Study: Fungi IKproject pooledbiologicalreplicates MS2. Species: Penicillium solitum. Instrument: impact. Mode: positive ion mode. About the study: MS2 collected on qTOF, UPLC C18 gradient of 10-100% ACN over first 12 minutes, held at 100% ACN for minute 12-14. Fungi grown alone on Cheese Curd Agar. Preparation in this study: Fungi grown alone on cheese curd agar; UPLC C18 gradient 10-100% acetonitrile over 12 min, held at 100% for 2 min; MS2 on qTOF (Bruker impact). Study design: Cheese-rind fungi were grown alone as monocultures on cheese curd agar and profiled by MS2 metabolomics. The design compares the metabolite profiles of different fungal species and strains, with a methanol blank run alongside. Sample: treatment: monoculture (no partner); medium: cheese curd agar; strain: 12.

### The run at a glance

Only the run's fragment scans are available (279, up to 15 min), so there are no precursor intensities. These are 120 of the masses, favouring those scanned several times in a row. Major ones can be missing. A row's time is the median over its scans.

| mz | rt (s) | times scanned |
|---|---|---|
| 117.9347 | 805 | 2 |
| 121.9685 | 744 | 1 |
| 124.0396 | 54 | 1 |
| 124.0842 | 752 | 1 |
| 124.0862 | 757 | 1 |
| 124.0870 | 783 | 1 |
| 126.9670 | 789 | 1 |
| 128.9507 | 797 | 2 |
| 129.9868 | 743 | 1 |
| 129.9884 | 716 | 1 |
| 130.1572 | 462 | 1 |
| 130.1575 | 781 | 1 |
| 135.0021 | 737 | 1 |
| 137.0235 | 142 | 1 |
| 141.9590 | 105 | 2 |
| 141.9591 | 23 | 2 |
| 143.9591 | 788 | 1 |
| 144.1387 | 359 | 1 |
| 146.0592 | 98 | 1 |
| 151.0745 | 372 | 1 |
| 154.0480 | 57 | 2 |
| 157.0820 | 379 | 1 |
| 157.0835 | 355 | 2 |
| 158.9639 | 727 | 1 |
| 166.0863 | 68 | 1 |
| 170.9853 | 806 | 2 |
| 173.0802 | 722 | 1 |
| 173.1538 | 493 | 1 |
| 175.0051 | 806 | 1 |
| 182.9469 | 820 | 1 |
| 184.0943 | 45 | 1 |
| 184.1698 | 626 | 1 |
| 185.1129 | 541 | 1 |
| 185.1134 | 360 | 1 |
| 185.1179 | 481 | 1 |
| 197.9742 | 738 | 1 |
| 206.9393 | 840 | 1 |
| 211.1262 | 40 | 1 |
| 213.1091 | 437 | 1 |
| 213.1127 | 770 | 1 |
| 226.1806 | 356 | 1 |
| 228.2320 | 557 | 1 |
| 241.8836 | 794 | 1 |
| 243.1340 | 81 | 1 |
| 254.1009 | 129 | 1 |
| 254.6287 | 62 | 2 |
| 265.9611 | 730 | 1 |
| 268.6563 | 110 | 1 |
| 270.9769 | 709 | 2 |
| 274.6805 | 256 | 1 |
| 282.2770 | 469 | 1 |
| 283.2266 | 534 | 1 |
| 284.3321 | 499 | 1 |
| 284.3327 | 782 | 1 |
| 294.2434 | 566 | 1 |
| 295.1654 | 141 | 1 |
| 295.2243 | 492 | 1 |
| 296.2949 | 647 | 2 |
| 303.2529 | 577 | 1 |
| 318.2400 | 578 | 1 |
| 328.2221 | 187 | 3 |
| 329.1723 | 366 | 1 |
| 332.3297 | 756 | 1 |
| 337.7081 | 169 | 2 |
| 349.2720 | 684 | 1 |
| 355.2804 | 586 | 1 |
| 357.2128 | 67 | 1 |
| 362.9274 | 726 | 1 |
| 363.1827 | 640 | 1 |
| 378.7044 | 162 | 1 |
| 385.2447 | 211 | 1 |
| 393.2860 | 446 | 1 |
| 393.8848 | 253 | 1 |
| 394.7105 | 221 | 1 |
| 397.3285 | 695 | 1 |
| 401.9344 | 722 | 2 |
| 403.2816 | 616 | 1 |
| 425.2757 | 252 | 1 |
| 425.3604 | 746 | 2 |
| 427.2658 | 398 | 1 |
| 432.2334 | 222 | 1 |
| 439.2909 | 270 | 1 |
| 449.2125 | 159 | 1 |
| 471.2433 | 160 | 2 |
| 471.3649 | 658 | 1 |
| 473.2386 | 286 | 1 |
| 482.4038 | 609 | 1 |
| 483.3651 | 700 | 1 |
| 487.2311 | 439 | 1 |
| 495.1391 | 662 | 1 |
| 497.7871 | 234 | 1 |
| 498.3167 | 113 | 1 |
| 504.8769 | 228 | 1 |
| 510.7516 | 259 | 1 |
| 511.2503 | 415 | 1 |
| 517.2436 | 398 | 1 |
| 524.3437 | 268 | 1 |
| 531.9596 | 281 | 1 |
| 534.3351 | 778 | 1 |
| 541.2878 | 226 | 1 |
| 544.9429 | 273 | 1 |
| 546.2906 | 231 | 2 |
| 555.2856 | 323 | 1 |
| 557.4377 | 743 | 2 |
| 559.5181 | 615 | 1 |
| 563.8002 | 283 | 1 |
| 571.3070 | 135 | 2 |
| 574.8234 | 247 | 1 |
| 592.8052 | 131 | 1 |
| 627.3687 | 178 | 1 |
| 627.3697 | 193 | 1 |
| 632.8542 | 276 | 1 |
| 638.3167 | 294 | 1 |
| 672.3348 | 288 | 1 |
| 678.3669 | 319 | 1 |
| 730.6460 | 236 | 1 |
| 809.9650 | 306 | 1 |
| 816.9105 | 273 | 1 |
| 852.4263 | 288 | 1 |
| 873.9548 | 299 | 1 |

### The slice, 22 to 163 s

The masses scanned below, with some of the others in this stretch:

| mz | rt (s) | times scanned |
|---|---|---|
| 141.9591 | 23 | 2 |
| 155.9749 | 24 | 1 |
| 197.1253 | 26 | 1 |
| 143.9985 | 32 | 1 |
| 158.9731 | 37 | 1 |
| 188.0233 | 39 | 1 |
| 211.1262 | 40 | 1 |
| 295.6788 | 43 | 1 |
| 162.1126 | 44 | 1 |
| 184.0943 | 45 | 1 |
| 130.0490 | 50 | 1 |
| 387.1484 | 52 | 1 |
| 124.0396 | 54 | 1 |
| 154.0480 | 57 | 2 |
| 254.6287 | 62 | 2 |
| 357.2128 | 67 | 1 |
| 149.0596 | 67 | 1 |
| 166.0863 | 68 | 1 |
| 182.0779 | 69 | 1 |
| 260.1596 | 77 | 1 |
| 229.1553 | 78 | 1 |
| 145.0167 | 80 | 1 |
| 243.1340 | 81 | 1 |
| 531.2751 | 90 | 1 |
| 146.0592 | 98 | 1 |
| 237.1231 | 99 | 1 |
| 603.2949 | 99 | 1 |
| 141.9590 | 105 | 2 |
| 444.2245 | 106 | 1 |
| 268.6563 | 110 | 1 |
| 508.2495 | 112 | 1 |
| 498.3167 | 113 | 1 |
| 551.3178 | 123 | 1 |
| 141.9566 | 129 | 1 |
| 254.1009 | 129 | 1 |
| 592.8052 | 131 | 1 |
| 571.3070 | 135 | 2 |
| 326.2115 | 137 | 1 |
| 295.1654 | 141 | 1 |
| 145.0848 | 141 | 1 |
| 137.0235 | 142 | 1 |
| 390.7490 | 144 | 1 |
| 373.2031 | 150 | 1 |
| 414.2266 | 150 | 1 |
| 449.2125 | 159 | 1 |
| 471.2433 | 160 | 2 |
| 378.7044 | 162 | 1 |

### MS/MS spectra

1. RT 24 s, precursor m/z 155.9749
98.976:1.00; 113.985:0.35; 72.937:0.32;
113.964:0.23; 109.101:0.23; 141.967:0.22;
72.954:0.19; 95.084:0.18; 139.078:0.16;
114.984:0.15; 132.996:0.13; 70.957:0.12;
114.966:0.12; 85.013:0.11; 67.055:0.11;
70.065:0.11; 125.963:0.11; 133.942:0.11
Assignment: Precursor loses C2H2O to 113.964. Formula: undetermined. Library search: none.

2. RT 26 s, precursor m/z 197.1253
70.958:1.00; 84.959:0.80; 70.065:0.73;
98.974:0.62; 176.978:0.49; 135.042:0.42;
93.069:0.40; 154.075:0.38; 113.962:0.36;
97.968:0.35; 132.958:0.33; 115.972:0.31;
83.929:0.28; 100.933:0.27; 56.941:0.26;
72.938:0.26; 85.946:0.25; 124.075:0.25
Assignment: By mass alone: 70.065 C4H8N+. Commonly read as 70.065 (proline immonium), though other structures fit. Formula: undetermined. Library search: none.

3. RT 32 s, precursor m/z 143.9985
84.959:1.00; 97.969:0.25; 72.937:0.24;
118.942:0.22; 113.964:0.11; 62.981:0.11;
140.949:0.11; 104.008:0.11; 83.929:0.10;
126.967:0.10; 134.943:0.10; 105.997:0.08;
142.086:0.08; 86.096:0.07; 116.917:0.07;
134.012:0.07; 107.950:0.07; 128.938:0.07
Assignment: Formula: undetermined. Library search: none.

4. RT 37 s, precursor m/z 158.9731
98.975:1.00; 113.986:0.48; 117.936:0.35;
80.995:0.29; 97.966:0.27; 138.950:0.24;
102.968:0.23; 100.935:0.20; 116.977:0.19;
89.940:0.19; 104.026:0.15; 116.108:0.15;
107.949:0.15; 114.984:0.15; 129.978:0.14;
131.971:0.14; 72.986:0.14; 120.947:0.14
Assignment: Precursor loses CO2 to 114.984. Formula: undetermined. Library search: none.

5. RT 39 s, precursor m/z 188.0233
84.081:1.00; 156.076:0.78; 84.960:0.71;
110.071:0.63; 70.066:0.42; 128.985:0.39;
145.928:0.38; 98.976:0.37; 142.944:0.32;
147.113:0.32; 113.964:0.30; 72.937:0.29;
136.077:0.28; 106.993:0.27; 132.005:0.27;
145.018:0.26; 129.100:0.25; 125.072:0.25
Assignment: Precursor loses HNCO to 145.018. Formula: undetermined. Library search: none.

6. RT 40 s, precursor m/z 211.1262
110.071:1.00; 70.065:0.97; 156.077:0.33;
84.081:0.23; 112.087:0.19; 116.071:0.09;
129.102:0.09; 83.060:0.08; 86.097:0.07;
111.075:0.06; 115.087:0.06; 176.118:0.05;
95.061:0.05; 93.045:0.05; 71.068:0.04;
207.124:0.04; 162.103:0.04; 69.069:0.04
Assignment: By mass alone: 95.061 C5H7N2+, 86.097 C5H12N+, 84.081 C5H10N+, 83.060 C4H7N2+, 70.065 C4H8N+. Commonly read as 84.081 (lysine or pipecolate immonium), 70.065 (proline immonium), though other structures fit. Formula: undetermined. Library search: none.

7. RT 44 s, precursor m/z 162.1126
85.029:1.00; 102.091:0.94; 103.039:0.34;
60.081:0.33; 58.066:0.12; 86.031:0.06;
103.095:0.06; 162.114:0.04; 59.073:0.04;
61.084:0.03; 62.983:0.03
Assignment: Ion formula C7H16NO3+; adduct and structure open.
Peak assignments: 162.114 = C7H16NO3+ (precursor) | 103.039 = C4H7O3+ loss of C3H9N | 102.091 = C5H12NO+ loss of C2H4O2 | 85.029 = C4H5O2+ | 60.081 = C3H10N+ loss of C4H6O3 | 58.066 = C3H8N+ loss of C4H8O3

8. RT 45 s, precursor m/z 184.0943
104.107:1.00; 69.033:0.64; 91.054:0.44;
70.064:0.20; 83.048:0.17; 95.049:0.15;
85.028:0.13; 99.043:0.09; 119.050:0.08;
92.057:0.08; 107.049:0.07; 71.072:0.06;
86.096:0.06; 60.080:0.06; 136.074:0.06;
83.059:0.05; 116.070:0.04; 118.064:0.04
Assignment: Ion formula probably C7H15NNaO3+. Another ion of the same compound would help confirm this.
Peak assignments: 136.074 = C6H11NNaO+ loss of CH4O2 | 107.049 = C7H7O+ | 104.107 = C5H14NO+ loss of C2HNaO2 | 99.043 = C5H7O2+ | 95.049 = C6H7O+ | 91.054 = C7H7+ | 86.096 = C5H12N+ loss of C2H3NaO3 | 85.028 = C4H5O2+ | 83.048 = C5H7O+ | 69.033 = C4H5O+ | 60.080 = C3H10N+ loss of C4H5NaO3

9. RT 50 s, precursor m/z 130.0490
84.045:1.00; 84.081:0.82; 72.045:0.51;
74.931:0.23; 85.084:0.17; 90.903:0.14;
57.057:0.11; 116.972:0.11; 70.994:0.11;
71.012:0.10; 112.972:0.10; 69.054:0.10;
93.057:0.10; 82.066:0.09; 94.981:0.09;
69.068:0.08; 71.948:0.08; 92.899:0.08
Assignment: Ion formula probably C5H8NO3+.
Peak assignments: 84.045 = C4H6NO+ loss of CH2O2 | 72.045 = C3H6NO+ loss of C2H2O2 | 71.012 = C3H3O2+ loss of C2H5NO

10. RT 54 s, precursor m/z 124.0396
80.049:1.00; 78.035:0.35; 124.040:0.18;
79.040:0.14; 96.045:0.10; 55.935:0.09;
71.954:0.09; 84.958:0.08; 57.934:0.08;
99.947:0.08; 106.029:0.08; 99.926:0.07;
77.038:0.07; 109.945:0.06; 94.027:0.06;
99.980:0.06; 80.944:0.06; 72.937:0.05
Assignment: Ion formula probably C6H6NO2+. The call may need more than this one scan.
Candidates for C6H5NO2 [M+H]+, with the chance of each: 0.50 nicotinic acid, O=C(O)c1cccnc1 | 0.50 something else
Peak assignments: 124.040 = C6H6NO2+ (precursor) | 106.029 = C6H4NO+ loss of H2O | 96.045 = C5H6NO+ loss of CO | 80.049 = C5H6N+ loss of CO2 | 78.035 = C5H4N+ loss of CH2O2

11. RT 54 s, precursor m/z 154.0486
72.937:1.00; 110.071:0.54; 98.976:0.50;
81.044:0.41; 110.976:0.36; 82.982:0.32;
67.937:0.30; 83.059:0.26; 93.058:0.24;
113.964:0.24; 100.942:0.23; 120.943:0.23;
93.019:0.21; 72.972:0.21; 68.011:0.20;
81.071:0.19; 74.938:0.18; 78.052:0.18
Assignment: Formula: undetermined. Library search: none.

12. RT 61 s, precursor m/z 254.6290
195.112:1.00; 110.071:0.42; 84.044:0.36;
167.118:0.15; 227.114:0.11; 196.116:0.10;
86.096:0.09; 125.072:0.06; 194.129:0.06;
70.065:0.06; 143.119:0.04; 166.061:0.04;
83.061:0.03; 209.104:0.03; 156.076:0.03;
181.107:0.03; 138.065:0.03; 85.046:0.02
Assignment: Formula: undetermined. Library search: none.

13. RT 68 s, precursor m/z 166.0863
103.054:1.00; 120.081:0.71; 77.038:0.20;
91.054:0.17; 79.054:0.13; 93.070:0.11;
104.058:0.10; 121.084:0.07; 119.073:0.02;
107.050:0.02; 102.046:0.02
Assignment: Level 2: Phenylalanine | C9H11NO2 | [M+H]+ | c1cccc(CC(N)C(=O)O)c1.
Peak assignments: 120.081 = C8H10N+ phenylalanine immonium | 107.050 = C7H7O+ loss of C2H5NO | 103.054 = C8H7+ loss of CH5NO2 | 93.070 = C7H9+ loss of C2H3NO2 | 91.054 = C7H7+ benzyl/tropylium | 79.054 = C6H7+ loss of C3H5NO2 | 77.038 = C6H5+ phenyl

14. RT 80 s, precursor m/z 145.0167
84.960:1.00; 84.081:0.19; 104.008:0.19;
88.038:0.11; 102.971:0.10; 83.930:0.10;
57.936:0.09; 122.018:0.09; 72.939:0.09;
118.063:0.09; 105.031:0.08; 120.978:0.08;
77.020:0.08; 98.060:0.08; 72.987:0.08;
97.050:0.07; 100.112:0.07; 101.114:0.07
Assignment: By mass alone: 97.050 C3H5N4+. Formula: undetermined. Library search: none.

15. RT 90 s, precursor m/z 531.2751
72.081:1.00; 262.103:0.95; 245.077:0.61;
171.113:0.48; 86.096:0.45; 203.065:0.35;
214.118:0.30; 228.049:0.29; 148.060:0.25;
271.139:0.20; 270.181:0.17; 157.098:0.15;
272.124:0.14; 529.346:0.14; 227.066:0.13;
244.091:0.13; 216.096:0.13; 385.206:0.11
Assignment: C22H39N6O9+; most likely C22H38N6O9 as [M+H]+. No structure assigned.
Peak assignments: 385.206 = C12H29N6O8+ loss of C10H10O | 270.181 = C13H24N3O3+ | 245.077 = C9H13N2O6+ | 227.066 = C9H11N2O5+ | 203.065 = C5H9N5O4+• | 171.113 = C8H15N2O2+ | 157.098 = C7H13N2O2+ | 148.060 = C5H10NO4+ | 86.096 = C5H12N+ | 72.081 = C4H10N+

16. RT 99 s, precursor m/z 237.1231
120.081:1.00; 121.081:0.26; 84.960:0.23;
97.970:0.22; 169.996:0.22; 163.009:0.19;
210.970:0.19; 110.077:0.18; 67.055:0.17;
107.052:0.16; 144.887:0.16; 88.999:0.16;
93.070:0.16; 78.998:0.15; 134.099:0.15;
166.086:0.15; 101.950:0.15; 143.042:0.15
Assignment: C12H17N2O3+; most likely C12H16N2O3 as [M+H]+. No structure assigned. Some main peaks are unassigned, so the spectrum may be mixed.

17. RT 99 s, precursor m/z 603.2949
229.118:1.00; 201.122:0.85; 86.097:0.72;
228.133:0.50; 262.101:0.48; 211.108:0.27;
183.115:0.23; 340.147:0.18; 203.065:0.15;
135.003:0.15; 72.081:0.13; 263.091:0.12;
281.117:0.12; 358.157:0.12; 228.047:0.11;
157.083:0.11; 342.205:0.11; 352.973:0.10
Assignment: C25H43N6O11+; most likely C25H42N6O11 as [M+H]+. No structure assigned.
Peak assignments: 358.157 = C10H24N5O9+ | 340.147 = C10H22N5O8+ | 229.118 = C10H17N2O4+ | 228.133 = C8H16N6O2+• | 211.108 = C10H15N2O3+ | 203.065 = C5H9N5O4+• | 135.003 = C2H3N2O5+ | 86.097 = C5H12N+ | 72.081 = C4H10N+

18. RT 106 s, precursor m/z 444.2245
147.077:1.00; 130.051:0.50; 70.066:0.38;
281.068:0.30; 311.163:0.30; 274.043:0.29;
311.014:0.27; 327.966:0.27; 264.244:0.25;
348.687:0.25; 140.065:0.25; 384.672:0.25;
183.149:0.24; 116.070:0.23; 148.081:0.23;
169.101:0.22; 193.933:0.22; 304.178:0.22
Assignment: By mass alone: 130.051 C5H8NO3+, 70.066 C4H8N+. Commonly read as 70.066 (proline immonium), though other structures fit. Formula: undetermined. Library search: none.

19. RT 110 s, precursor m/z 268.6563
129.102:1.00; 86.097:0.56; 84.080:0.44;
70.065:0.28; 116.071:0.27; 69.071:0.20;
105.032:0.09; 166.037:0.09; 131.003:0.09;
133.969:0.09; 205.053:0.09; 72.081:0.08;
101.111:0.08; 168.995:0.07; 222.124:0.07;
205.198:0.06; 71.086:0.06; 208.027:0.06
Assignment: Formula: undetermined. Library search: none.

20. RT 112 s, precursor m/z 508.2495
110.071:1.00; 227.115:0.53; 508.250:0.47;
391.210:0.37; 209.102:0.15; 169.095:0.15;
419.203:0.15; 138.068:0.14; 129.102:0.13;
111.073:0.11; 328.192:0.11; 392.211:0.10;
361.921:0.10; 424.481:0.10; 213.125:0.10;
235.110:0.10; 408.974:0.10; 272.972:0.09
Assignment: Formula: undetermined. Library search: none.

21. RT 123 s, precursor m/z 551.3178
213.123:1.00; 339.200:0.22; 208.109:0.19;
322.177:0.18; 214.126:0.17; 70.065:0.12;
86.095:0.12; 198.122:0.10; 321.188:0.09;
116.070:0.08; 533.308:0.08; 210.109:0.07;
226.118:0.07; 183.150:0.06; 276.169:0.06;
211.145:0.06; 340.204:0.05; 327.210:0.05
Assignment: C26H43N6O7+; most likely C26H42N6O7 as [M+H]+. No structure assigned.
Candidates for C26H42N6O7 [M+H]+, with the chance of each: 0.08 CC(C)CC(NC(=O)C1CCCN1C(=O)C(N)CCC(N)=O)C(=O)N1CCCC1C(=O)N1CCCC1C(=O)O (in silico) | 0.03 CCC(C)C(NC(=O)C(CCC(N)=O)NC(=O)C1CCCN1)C(=O)N1CCCC1C(=O)N1CCCC1C(=O)O (in silico) | 0.03 CCC(C)C(NC(=O)C1CCCN1C(=O)C(N)CCC(N)=O)C(=O)N1CCCC1C(=O)N1CCCC1C(=O)O (in silico) | 0.86 something else
Peak assignments: 533.308 = C26H41N6O6+ loss of H2O | 339.200 = C11H27N6O6+ | 322.177 = C16H24N3O4+ | 321.188 = C11H25N6O5+ | 276.169 = C10H22N5O4+ | 226.118 = C10H16N3O3+ | 213.123 = C10H17N2O3+ | 211.145 = C11H19N2O2+ | 210.109 = C6H16N3O5+ | 208.109 = C10H14N3O2+ | 183.150 = C10H19N2O+ | 116.070 = C5H10NO2+ | 70.065 = C4H8N+

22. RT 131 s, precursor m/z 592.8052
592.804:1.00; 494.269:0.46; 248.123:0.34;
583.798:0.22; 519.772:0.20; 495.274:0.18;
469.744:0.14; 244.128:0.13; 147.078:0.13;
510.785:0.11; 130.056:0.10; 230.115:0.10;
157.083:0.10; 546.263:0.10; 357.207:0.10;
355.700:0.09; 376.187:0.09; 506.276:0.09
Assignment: Formula: undetermined. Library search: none.

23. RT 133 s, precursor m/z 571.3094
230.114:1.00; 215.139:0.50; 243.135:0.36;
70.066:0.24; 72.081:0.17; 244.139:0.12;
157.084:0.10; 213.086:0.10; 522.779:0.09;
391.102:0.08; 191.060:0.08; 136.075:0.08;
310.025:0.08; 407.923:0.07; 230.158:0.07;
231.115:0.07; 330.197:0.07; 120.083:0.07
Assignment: By mass alone: 72.081 C4H10N+, 70.066 C4H8N+. Commonly read as 70.066 (proline immonium), though other structures fit. Formula: undetermined. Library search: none.

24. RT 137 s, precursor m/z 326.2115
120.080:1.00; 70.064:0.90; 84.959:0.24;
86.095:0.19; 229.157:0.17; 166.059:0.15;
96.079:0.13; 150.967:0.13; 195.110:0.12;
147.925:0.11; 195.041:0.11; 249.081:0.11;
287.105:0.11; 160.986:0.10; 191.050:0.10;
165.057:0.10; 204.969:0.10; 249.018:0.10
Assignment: Ion formula probably C21H28NO2+.
Peak assignments: 120.080 = C8H10N+ | 70.064 = C4H8N+

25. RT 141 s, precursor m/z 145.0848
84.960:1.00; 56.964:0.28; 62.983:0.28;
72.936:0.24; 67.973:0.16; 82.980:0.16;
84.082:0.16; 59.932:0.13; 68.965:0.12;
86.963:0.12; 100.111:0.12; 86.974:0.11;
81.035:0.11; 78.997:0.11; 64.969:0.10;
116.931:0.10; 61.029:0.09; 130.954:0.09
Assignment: By mass alone: 61.029 C2H5O2+. Formula: undetermined. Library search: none.

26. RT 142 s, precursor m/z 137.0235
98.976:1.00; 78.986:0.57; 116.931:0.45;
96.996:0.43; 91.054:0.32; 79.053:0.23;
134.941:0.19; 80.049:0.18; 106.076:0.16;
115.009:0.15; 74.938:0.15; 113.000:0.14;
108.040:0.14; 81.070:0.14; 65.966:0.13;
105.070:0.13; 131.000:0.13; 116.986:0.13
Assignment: Ion formula probably C7H5O3+. Some main peaks are unassigned, so the spectrum may be mixed.

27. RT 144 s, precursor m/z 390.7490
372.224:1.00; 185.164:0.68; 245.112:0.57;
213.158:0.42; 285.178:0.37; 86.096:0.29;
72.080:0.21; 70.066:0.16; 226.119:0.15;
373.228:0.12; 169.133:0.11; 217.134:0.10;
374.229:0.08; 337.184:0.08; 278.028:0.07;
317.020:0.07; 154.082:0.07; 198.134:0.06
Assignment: By mass alone: 86.096 C5H12N+, 72.080 C4H10N+, 70.066 C4H8N+. Commonly read as 86.096 (leucine or isoleucine immonium), 70.066 (proline immonium), though other structures fit. Formula: undetermined. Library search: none.

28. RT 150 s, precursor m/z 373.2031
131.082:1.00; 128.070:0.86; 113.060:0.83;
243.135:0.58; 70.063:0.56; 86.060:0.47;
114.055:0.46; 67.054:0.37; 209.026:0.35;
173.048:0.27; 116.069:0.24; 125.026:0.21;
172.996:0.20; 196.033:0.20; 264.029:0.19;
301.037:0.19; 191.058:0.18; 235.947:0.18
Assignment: By mass alone: 114.055 C5H8NO2+, 86.060 C4H8NO+, 67.054 C5H7+. Formula: undetermined. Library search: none.

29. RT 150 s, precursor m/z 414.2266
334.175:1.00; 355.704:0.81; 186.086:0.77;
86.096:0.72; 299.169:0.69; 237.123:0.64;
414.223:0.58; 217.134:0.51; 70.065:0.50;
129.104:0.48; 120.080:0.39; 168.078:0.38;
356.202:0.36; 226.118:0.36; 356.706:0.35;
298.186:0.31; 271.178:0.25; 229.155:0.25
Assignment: By mass alone: 86.096 C5H12N+, 70.065 C4H8N+. Commonly read as 86.096 (leucine or isoleucine immonium), 70.065 (proline immonium), though other structures fit. Formula: undetermined. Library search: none.

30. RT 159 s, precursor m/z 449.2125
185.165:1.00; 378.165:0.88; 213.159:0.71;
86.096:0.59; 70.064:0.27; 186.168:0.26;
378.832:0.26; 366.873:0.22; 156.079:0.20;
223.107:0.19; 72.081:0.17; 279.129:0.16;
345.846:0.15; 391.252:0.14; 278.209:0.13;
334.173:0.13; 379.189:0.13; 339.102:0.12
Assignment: By mass alone: 86.096 C5H12N+, 72.081 C4H10N+. Commonly read as 86.096 (leucine or isoleucine immonium), though other structures fit. Formula: undetermined. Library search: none.

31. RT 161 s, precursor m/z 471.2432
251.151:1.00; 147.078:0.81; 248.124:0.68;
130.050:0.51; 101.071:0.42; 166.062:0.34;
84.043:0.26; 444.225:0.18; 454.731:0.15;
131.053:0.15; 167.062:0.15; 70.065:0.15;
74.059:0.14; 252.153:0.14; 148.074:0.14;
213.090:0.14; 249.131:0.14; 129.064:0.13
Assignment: By mass alone: 130.050 C5H8NO3+, 101.071 C4H9N2O+, 70.065 C4H8N+. Formula: undetermined. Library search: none.

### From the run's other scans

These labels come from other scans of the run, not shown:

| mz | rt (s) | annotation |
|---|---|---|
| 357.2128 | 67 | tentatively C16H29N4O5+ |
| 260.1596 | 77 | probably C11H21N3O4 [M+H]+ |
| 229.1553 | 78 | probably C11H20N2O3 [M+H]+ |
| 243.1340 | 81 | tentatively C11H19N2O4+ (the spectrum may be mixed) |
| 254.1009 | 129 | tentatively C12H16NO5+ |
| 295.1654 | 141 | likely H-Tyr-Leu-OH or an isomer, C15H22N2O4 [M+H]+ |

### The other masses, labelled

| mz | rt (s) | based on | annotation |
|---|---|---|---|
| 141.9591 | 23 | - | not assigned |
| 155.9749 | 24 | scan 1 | not assigned |
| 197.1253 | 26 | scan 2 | not assigned |
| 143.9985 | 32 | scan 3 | not assigned |
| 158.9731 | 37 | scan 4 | not assigned |
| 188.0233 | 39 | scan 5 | not assigned |
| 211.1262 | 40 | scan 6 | not assigned |
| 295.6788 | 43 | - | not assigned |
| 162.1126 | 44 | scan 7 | C7H16NO3+ |
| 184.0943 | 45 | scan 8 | tentatively C7H15NNaO3+ |
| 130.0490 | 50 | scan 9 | tentatively C5H8NO3+ |
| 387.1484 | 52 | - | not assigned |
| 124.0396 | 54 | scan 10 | tentatively C6H6NO2+ |
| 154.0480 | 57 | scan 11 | not assigned |
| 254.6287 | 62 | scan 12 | not assigned |
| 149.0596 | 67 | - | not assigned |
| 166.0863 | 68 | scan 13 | putatively Phenylalanine, C9H11NO2 [M+H]+ |
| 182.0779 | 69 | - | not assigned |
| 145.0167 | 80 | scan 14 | not assigned |
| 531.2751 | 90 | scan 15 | probably C22H38N6O9 [M+H]+ |
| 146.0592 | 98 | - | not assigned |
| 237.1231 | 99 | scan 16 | probably C12H16N2O3 [M+H]+ (the spectrum may be mixed) |
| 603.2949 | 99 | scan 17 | probably C25H42N6O11 [M+H]+ |
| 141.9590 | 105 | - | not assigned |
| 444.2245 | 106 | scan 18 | not assigned |
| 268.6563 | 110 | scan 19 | not assigned |
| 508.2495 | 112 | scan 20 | not assigned |
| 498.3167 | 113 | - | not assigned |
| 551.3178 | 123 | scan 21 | probably C26H42N6O7 [M+H]+ |
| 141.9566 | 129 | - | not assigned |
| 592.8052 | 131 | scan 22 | not assigned |
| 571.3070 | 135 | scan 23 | not assigned |
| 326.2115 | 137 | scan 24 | tentatively C21H28NO2+ |
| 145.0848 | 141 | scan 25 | not assigned |
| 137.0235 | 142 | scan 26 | tentatively C7H5O3+ (the spectrum may be mixed) |
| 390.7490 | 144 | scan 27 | not assigned |
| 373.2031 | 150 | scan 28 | not assigned |
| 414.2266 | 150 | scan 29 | not assigned |
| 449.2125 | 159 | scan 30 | not assigned |
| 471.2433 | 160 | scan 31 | not assigned |
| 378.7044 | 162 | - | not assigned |